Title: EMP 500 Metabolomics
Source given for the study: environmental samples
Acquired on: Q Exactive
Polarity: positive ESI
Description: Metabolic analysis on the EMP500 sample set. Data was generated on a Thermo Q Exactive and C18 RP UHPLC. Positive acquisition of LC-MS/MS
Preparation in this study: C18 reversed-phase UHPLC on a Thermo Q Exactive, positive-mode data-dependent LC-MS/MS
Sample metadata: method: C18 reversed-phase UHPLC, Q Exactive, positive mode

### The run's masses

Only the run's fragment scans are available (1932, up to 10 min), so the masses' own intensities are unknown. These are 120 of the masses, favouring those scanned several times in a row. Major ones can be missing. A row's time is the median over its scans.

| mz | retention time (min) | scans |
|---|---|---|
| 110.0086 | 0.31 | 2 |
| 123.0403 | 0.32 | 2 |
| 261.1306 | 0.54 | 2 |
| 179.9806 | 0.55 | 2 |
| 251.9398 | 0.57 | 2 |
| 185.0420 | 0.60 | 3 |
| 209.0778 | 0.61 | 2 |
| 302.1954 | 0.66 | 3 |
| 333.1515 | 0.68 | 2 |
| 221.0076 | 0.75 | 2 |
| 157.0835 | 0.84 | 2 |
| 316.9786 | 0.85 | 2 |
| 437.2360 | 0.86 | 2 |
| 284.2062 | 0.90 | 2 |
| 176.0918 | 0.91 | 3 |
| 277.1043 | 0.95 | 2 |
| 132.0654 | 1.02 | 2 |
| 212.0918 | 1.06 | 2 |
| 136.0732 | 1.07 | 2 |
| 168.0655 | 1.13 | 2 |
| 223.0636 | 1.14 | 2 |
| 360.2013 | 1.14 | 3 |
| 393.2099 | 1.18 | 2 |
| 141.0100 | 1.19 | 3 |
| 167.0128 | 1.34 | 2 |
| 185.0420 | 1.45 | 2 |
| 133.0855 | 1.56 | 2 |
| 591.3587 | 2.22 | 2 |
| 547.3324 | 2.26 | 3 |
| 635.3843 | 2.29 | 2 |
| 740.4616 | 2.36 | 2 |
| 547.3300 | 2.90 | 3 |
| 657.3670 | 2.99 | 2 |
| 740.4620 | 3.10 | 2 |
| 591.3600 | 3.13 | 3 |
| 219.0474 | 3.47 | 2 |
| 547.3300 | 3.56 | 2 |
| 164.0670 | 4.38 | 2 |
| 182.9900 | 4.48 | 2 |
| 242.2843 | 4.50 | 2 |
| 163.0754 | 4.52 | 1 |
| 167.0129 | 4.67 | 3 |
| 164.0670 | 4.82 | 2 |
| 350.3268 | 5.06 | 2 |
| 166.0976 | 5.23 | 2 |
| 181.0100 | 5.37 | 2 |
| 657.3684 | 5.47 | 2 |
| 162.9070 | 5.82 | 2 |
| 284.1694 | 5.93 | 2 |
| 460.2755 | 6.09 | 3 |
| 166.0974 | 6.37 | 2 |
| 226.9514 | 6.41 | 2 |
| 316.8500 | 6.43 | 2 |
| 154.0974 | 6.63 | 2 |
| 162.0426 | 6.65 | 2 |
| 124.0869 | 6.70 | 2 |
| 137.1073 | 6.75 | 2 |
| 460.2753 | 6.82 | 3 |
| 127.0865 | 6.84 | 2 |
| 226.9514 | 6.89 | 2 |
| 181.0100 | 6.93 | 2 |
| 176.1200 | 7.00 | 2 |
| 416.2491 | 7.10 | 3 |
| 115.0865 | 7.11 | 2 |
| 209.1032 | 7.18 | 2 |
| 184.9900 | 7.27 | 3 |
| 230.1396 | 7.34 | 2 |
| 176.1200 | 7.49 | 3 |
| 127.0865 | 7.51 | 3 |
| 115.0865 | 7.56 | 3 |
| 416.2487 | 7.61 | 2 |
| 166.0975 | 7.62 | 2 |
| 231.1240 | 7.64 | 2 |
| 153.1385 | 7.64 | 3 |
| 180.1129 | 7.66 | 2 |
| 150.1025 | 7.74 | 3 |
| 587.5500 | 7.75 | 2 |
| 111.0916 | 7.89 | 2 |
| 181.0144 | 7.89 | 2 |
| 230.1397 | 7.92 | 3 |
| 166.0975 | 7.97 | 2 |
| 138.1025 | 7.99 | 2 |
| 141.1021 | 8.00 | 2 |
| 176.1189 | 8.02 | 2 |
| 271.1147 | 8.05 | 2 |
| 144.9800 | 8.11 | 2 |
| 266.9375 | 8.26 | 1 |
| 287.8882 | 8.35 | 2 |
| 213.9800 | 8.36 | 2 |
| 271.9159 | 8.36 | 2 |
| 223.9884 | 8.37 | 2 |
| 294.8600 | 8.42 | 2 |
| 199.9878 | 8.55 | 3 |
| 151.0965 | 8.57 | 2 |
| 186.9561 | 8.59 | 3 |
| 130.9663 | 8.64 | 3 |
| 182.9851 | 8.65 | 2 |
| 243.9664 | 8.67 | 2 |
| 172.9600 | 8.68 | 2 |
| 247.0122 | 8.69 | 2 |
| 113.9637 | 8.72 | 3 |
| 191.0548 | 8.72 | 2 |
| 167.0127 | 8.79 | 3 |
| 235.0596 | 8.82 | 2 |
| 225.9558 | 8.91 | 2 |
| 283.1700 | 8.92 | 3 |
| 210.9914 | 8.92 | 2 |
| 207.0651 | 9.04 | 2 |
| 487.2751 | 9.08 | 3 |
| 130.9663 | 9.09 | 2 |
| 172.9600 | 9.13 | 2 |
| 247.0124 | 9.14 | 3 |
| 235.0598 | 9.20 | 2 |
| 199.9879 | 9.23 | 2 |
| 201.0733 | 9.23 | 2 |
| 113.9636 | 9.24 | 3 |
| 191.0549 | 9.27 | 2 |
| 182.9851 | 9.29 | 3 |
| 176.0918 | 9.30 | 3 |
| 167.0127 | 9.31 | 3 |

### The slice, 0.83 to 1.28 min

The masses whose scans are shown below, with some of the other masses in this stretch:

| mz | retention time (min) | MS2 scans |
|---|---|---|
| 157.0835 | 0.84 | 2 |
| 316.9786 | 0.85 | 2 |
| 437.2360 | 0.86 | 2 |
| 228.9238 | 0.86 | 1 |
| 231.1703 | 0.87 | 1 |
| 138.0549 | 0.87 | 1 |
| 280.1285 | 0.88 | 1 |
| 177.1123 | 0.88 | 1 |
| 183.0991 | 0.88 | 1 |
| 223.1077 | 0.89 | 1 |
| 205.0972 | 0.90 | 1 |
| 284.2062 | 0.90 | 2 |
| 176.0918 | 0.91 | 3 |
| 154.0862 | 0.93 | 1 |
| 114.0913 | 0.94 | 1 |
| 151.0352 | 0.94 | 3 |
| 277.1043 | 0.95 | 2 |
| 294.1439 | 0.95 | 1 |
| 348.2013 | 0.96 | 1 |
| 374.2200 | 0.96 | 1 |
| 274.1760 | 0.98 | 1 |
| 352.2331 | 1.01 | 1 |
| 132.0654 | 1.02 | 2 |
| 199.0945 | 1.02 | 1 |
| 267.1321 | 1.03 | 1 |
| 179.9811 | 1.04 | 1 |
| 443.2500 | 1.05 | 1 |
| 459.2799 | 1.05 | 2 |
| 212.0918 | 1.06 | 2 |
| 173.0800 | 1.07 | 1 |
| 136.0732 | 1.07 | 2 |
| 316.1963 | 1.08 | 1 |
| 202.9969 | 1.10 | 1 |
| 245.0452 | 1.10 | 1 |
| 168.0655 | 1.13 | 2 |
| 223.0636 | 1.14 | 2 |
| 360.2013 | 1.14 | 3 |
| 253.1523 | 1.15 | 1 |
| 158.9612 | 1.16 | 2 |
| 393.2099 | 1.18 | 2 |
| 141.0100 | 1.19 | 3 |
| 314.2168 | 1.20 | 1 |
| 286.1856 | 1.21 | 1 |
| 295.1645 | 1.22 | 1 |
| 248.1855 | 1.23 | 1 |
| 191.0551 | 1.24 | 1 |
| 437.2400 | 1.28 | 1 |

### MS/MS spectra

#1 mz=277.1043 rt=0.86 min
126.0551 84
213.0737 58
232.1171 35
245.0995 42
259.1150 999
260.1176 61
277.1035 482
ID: Ion formula probably C10H22KO6+. This ion alone may not settle the call.

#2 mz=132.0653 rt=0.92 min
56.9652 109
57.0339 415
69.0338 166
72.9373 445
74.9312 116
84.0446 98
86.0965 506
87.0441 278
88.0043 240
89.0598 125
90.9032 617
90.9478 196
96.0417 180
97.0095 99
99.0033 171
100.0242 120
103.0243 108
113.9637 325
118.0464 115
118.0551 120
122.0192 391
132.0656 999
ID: Ion formula probably C5H10NO3+. Much of the strong signal is not assigned to this ion.

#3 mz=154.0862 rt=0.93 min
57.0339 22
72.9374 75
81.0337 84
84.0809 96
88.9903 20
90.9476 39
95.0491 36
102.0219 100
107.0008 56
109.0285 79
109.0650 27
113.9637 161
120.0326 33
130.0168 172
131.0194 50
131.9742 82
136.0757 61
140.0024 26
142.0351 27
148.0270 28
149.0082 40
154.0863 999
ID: The ion is C8H12NO2+. This scan alone may not settle the call.

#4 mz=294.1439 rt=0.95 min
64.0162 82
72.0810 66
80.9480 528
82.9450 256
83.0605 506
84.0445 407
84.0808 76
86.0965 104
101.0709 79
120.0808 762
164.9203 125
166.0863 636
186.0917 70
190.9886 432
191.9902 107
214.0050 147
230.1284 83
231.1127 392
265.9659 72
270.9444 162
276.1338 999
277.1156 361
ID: Tentatively Gln-Phe, NC(=O)CCC(N)C(=O)NC(Cc1ccccc1)C(=O)O or a related isomer (C14H19N3O4, [M+H]+). Likely class: Carboxylic acids and derivatives.
Peak formulas, by exact mass: m/z 72.0810 C4H10N+; m/z 83.0605 C4H7N2+; m/z 84.0445 C4H6NO+; m/z 84.0808 C5H10N+; m/z 86.0965 C5H12N+; m/z 101.0709 C4H9N2O+; m/z 120.0808 C8H10N+; m/z 166.0863 C9H12NO2+; m/z 186.0917 C12H12NO+; m/z 230.1284 C13H16N3O+; m/z 231.1127 C13H15N2O2+; m/z 276.1338 C14H18N3O3+

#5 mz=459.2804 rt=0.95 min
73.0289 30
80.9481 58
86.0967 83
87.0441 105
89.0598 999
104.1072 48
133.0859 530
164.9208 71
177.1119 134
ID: Tentatively decaethylene glycol, OCCOCCOCCOCCOCCOCCOCCOCCOCCOCCO (C20H42O11, [M+H]+). Likely class: Organooxygen compounds.
Peak formulas, by exact mass: m/z 87.0441 C4H7O2+; m/z 89.0598 C4H9O2+; m/z 177.1119 C8H17O4+
Ranked candidates for C20H42O11 [M+H]+: decaethylene glycol, OCCOCCOCCOCCOCCOCCOCCOCCOCCOCCO 0.66; other 0.34

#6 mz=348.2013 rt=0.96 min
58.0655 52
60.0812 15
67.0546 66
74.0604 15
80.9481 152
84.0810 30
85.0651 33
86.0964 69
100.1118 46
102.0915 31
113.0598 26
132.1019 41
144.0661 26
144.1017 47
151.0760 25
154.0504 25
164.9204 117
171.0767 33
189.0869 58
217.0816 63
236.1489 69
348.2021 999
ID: Ion formula probably C16H30NO7+. This spectrum alone may not be enough to confirm it.
Peak formulas, by exact mass: m/z 67.0546 C5H7+; m/z 85.0651 C5H9O+; m/z 113.0598 C6H9O2+; m/z 151.0760 C9H11O2+; m/z 154.0504 C7H8NO3+; m/z 236.1489 C10H22NO5+; m/z 348.2021 precursor

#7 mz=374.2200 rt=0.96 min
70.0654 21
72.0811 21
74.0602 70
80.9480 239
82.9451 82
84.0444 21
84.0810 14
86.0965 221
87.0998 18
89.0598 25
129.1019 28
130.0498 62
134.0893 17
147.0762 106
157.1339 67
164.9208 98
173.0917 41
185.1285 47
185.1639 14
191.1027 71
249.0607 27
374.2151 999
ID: By mass alone: 173.0917 C7H13N2O3+, 157.1339 C8H17N2O+, 147.0762 C5H11N2O3+, 130.0498 C5H8NO3+, 89.0598 C4H9O2+, 86.0965 C5H12N+, 84.0810 C5H10N+, 84.0444 C4H6NO+, 74.0602 C3H8NO+, 72.0811 C4H10N+, 70.0654 C4H8N+. Commonly read as 86.0965 (leucine or isoleucine immonium), though other structures fit.

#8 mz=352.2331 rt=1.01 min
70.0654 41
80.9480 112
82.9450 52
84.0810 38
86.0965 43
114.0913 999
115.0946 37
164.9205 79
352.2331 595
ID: By mass alone: 114.0913 C6H12NO+. Tentative formulas, best first: C16H34NO7+ 0.59.

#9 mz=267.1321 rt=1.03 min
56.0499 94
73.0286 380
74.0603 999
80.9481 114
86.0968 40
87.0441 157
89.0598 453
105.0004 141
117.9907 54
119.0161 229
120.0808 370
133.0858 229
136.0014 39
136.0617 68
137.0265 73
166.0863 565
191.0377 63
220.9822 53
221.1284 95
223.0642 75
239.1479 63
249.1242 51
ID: Likely H-Thr-Phe-OH, CC(O)C(N)C(=O)NC(Cc1ccccc1)C(=O)O or a close isomer (C13H18N2O4, [M+H]+). Likely class: Carboxylic acids and derivatives.
Peak formulas, by exact mass: m/z 56.0499 C3H6N+; m/z 73.0286 C3H5O2+; m/z 74.0603 C3H8NO+; m/z 86.0968 C5H12N+; m/z 87.0441 C4H7O2+; m/z 89.0598 C4H9O2+; m/z 120.0808 C8H10N+; m/z 166.0863 C9H12NO2+; m/z 221.1284 C12H17N2O2+; m/z 249.1242 C13H17N2O3+

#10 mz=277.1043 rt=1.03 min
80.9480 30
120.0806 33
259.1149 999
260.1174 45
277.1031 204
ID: Ion formula probably C10H22KO6+. This ion alone may not settle the call. Much of the strong signal is not assigned to this ion.

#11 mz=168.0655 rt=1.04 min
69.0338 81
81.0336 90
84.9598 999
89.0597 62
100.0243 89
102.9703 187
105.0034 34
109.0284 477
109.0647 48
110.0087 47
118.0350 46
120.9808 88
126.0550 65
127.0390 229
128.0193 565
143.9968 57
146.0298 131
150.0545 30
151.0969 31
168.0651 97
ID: The ion is C8H10NO3+. Much of the strong signal is not assigned to this ion.

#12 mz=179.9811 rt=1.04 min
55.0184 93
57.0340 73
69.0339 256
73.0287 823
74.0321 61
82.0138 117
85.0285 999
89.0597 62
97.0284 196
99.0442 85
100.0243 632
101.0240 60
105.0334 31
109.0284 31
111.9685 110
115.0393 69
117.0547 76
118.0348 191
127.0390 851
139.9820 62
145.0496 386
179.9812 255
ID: Neutral losses: SO3 to 100.0243. By mass alone: 101.0240 C4H5O3+.

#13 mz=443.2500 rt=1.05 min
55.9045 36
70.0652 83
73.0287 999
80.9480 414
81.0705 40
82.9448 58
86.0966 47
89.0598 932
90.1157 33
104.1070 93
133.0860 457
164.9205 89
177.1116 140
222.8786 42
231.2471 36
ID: Likely formula C19H38O11 ([M+H]+, ion C19H39O11+).
Peak formulas, by exact mass: m/z 73.0287 C3H5O2+; m/z 81.0705 C6H9+; m/z 89.0598 C4H9O2+; m/z 177.1116 C8H17O4+
Ranked candidates for C19H38O11 [M+H]+: O=COCCOCCOCCOCCOCCOCCOCCOCCOCCO (in silico) 0.17; O=C(O)CCOCCOCCOCCOCCOCCOCCOCCOCCO 0.05; other 0.78

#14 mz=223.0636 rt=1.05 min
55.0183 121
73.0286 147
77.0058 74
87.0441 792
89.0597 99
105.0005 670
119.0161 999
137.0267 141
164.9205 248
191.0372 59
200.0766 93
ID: Tentatively methyl 3-(3-methoxy-3-oxopropyl)sulfinylpropanoate, COC(=O)CCS(=O)CCC(=O)OC (C8H14O5S, [M+H]+). Likely class: Carboxylic acids and derivatives.
Peak formulas, by exact mass: m/z 55.0183 C3H3O+; m/z 73.0286 C3H5O2+; m/z 77.0058 C2H5OS+; m/z 87.0441 C4H7O2+; m/z 89.0597 C4H9O2+; m/z 105.0005 C3H5O2S+; m/z 119.0161 C4H7O2S+; m/z 137.0267 C4H9O3S+; m/z 191.0372 C7H11O4S+
Ranked candidates for C8H14O5S [M+H]+: methyl 3-(3-methoxy-3-oxopropyl)sulfinylpropanoate, COC(=O)CCS(=O)CCC(=O)OC 0.52; other 0.48

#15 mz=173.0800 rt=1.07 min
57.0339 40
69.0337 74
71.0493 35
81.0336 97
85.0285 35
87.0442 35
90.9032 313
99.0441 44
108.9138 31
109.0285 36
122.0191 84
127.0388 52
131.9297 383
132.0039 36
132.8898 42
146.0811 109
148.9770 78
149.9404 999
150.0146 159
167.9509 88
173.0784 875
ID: By mass alone: 127.0388 C6H7O3+, 81.0336 C5H5O+, 69.0337 C4H5O+.

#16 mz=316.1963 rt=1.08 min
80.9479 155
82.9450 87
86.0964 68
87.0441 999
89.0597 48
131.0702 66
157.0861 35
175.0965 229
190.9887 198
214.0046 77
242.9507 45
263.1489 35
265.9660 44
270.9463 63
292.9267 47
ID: Ion formula probably C12H30NO8+. This ion alone may not settle the call.
Peak formulas, by exact mass: m/z 86.0964 C5H12N+; m/z 87.0441 C4H7O2+; m/z 89.0597 C4H9O2+; m/z 131.0702 C6H11O3+

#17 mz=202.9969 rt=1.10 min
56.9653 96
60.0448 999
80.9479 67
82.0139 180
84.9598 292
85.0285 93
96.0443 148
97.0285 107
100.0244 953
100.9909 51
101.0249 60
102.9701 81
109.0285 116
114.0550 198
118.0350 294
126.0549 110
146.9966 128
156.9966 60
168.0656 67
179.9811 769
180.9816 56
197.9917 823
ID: Unknown.

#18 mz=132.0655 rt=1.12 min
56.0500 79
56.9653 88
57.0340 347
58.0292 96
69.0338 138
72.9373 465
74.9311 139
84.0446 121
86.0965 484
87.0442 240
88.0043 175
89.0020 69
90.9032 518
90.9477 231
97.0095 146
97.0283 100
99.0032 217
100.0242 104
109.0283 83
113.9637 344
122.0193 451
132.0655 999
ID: Ion formula probably C5H10NO3+. Much of the strong signal is not assigned to this ion.

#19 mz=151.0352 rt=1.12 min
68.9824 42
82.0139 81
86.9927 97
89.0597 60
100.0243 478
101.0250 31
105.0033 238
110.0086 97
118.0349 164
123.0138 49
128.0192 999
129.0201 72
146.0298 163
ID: Reads as magnesium adduct ion (MgC5H7N2O2+).

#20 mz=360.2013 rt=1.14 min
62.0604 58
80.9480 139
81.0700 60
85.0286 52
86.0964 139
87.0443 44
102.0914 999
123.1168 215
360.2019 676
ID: Likely formula C17H29NO7 ([M+H]+, ion C17H30NO7+). This scan alone may not settle the call.
Peak formulas, by exact mass: m/z 62.0604 C2H8NO+; m/z 81.0700 C6H9+; m/z 85.0286 C4H5O2+; m/z 86.0964 C5H12N+; m/z 87.0443 C4H7O2+; m/z 102.0914 C5H12NO+; m/z 123.1168 C9H15+; m/z 360.2019 precursor
Ranked candidates for C17H29NO7 [M+H]+: CC1(C)CC(OC(=O)CC(CC(=O)O)C(=O)O)CC(C)(C)N1CCO (in silico) 0.11; other 0.89

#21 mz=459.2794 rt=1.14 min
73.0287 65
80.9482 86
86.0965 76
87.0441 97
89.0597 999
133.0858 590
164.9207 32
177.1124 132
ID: Tentatively decaethylene glycol, OCCOCCOCCOCCOCCOCCOCCOCCOCCOCCO (C20H42O11, [M+H]+). Likely class: Organooxygen compounds.
Peak formulas, by exact mass: m/z 73.0287 C3H5O2+; m/z 87.0441 C4H7O2+; m/z 89.0597 C4H9O2+; m/z 177.1124 C8H17O4+
Ranked candidates for C20H42O11 [M+H]+: decaethylene glycol, OCCOCCOCCOCCOCCOCCOCCOCCOCCOCCO 0.66; other 0.34

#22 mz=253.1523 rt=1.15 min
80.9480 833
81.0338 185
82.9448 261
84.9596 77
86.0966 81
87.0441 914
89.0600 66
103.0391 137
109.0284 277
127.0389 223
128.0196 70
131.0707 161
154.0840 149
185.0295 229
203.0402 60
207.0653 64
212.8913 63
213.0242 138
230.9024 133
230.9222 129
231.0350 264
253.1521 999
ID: Ion formula probably C11H22N2NaO3+. Likely class: Carboxylic acids and derivatives. This scan alone may not settle the call.
Peak formulas, by exact mass: m/z 81.0338 C5H5O+; m/z 86.0966 C5H12N+; m/z 87.0441 C4H7O2+; m/z 103.0391 C4H7O3+; m/z 109.0284 C6H5O2+; m/z 127.0389 C6H7O3+; m/z 131.0707 C6H11O3+; m/z 154.0840 C6H13NNaO2+; m/z 253.1521 precursor
Ranked candidates for C11H22N2O3 [M+Na]+: Leucylvaline, CC(C)CC(N)C(=O)NC(C(=O)O)C(C)C 0.17; CC(C)NCCC(=O)NC(C(=O)O)C(C)C 0.05; CCCNC(C)C(=O)NC(C(=O)O)C(C)C (in silico) 0.03; other 0.75

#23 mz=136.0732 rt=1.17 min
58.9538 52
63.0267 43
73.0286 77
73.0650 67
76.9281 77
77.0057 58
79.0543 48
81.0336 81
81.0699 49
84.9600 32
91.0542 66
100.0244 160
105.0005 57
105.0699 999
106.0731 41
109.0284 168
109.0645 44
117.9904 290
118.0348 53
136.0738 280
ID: The ion is C6H11NNaO+. This ion alone may not settle the call. Much of the strong signal is not assigned to this ion.

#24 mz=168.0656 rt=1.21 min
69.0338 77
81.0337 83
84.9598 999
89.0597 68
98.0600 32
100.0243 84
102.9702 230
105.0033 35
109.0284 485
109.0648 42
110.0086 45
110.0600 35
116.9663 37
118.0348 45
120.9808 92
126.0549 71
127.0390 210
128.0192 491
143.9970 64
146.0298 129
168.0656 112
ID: The ion is C8H10NO3+. Much of the strong signal is not assigned to this ion.

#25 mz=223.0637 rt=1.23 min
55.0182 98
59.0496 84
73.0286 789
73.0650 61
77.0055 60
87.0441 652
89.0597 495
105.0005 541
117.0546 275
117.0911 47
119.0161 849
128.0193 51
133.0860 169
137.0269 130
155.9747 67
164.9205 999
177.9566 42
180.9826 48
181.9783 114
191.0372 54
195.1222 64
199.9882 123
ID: Ion formula probably C8H15O5S+. This spectrum alone may not be enough to confirm it.
Peak formulas, by exact mass: m/z 55.0182 C3H3O+; m/z 59.0496 C3H7O+; m/z 73.0286 C3H5O2+; m/z 73.0650 C4H9O+; m/z 77.0055 C2H5OS+; m/z 87.0441 C4H7O2+; m/z 89.0597 C4H9O2+; m/z 105.0005 C3H5O2S+; m/z 117.0546 C5H9O3+; m/z 117.0911 C6H13O2+; m/z 119.0161 C4H7O2S+; m/z 137.0269 C4H9O3S+; m/z 191.0372 C7H11O4S+
Ranked candidates for C8H14O5S [M+H]+: methyl 3-(3-methoxy-3-oxopropyl)sulfinylpropanoate, COC(=O)CCS(=O)CCC(=O)OC 0.38; other 0.62

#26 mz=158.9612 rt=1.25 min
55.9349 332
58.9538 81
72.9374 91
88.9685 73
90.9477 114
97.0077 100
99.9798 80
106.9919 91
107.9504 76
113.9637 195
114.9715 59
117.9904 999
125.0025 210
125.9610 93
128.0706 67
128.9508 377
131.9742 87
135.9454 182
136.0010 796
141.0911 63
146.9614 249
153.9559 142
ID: Reads as inorganic or metal-containing ion.

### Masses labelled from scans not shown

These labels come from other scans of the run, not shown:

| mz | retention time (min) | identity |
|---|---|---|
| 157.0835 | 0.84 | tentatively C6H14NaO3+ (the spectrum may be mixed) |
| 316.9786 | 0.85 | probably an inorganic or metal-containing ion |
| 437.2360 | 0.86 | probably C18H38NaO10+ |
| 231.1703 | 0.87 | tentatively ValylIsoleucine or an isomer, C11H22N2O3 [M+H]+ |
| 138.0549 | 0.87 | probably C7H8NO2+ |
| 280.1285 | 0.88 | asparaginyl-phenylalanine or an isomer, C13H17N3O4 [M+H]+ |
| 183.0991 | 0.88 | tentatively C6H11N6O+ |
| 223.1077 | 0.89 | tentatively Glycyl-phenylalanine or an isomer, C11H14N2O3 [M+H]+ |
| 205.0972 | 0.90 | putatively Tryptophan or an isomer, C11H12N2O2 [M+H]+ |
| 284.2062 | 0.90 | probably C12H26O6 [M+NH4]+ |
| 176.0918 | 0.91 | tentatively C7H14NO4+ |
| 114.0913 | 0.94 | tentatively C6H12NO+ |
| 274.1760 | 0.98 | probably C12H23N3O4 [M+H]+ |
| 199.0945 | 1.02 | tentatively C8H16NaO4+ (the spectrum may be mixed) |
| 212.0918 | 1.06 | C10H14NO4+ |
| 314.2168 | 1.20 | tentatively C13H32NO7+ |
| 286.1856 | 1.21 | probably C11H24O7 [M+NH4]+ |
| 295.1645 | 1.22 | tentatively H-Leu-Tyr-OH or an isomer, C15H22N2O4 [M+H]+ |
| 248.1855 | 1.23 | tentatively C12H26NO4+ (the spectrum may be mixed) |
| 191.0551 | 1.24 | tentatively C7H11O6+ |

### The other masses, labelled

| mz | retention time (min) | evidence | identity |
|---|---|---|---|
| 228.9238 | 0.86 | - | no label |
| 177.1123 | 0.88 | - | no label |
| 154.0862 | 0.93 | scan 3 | probably C8H12NO2+ |
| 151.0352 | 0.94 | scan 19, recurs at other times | probably a magnesium adduct ion (perhaps background, or a peak's tail) |
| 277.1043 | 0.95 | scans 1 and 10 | tentatively C10H22KO6+ |
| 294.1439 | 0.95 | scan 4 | tentatively Gln-Phe or an isomer, C14H19N3O4 [M+H]+ |
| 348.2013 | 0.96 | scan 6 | tentatively C16H30NO7+ |
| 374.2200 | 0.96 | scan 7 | no label |
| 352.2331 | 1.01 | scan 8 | no label |
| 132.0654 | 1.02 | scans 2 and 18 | tentatively C5H10NO3+ (the spectrum may be mixed) |
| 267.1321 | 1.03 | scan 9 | likely H-Thr-Phe-OH or an isomer, C13H18N2O4 [M+H]+ |
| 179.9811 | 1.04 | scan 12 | no label |
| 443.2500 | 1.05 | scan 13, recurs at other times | probably C19H38O11 [M+H]+ (perhaps background, or a peak's tail) |
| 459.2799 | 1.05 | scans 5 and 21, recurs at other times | tentatively decaethylene glycol, C20H42O11 [M+H]+, usually a lab contaminant (perhaps background, or a peak's tail) |
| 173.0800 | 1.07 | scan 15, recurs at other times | no label (perhaps background, or a peak's tail) |
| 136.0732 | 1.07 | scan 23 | probably C6H11NNaO+ (the spectrum may be mixed) |
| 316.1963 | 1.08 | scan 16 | tentatively C12H30NO8+ |
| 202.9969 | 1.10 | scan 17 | no label |
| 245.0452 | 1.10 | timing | probably [M+Na]+ of the molecule that gives 223.0636 (C8H14O5S) |
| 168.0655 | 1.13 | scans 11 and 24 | probably C8H10NO3+ (the spectrum may be mixed) |
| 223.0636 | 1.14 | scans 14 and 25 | tentatively methyl 3-(3-methoxy-3-oxopropyl)sulfinylpropanoate, C8H14O5S [M+H]+ |
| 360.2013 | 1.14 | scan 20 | probably C17H29NO7 [M+H]+ |
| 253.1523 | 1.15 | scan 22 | tentatively C11H22N2NaO3+ |
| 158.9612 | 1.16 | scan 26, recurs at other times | probably an inorganic or metal-containing ion (perhaps background, or a peak's tail) |
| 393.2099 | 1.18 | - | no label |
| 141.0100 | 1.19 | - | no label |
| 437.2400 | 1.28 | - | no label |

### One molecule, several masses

- At 1.14 min, 2 masses probably come from one molecule, tentatively methyl 3-(3-methoxy-3-oxopropyl)sulfinylpropanoate (C8H14O5S): 223.0636 [M+H]+ and 245.0452 [M+Na]+.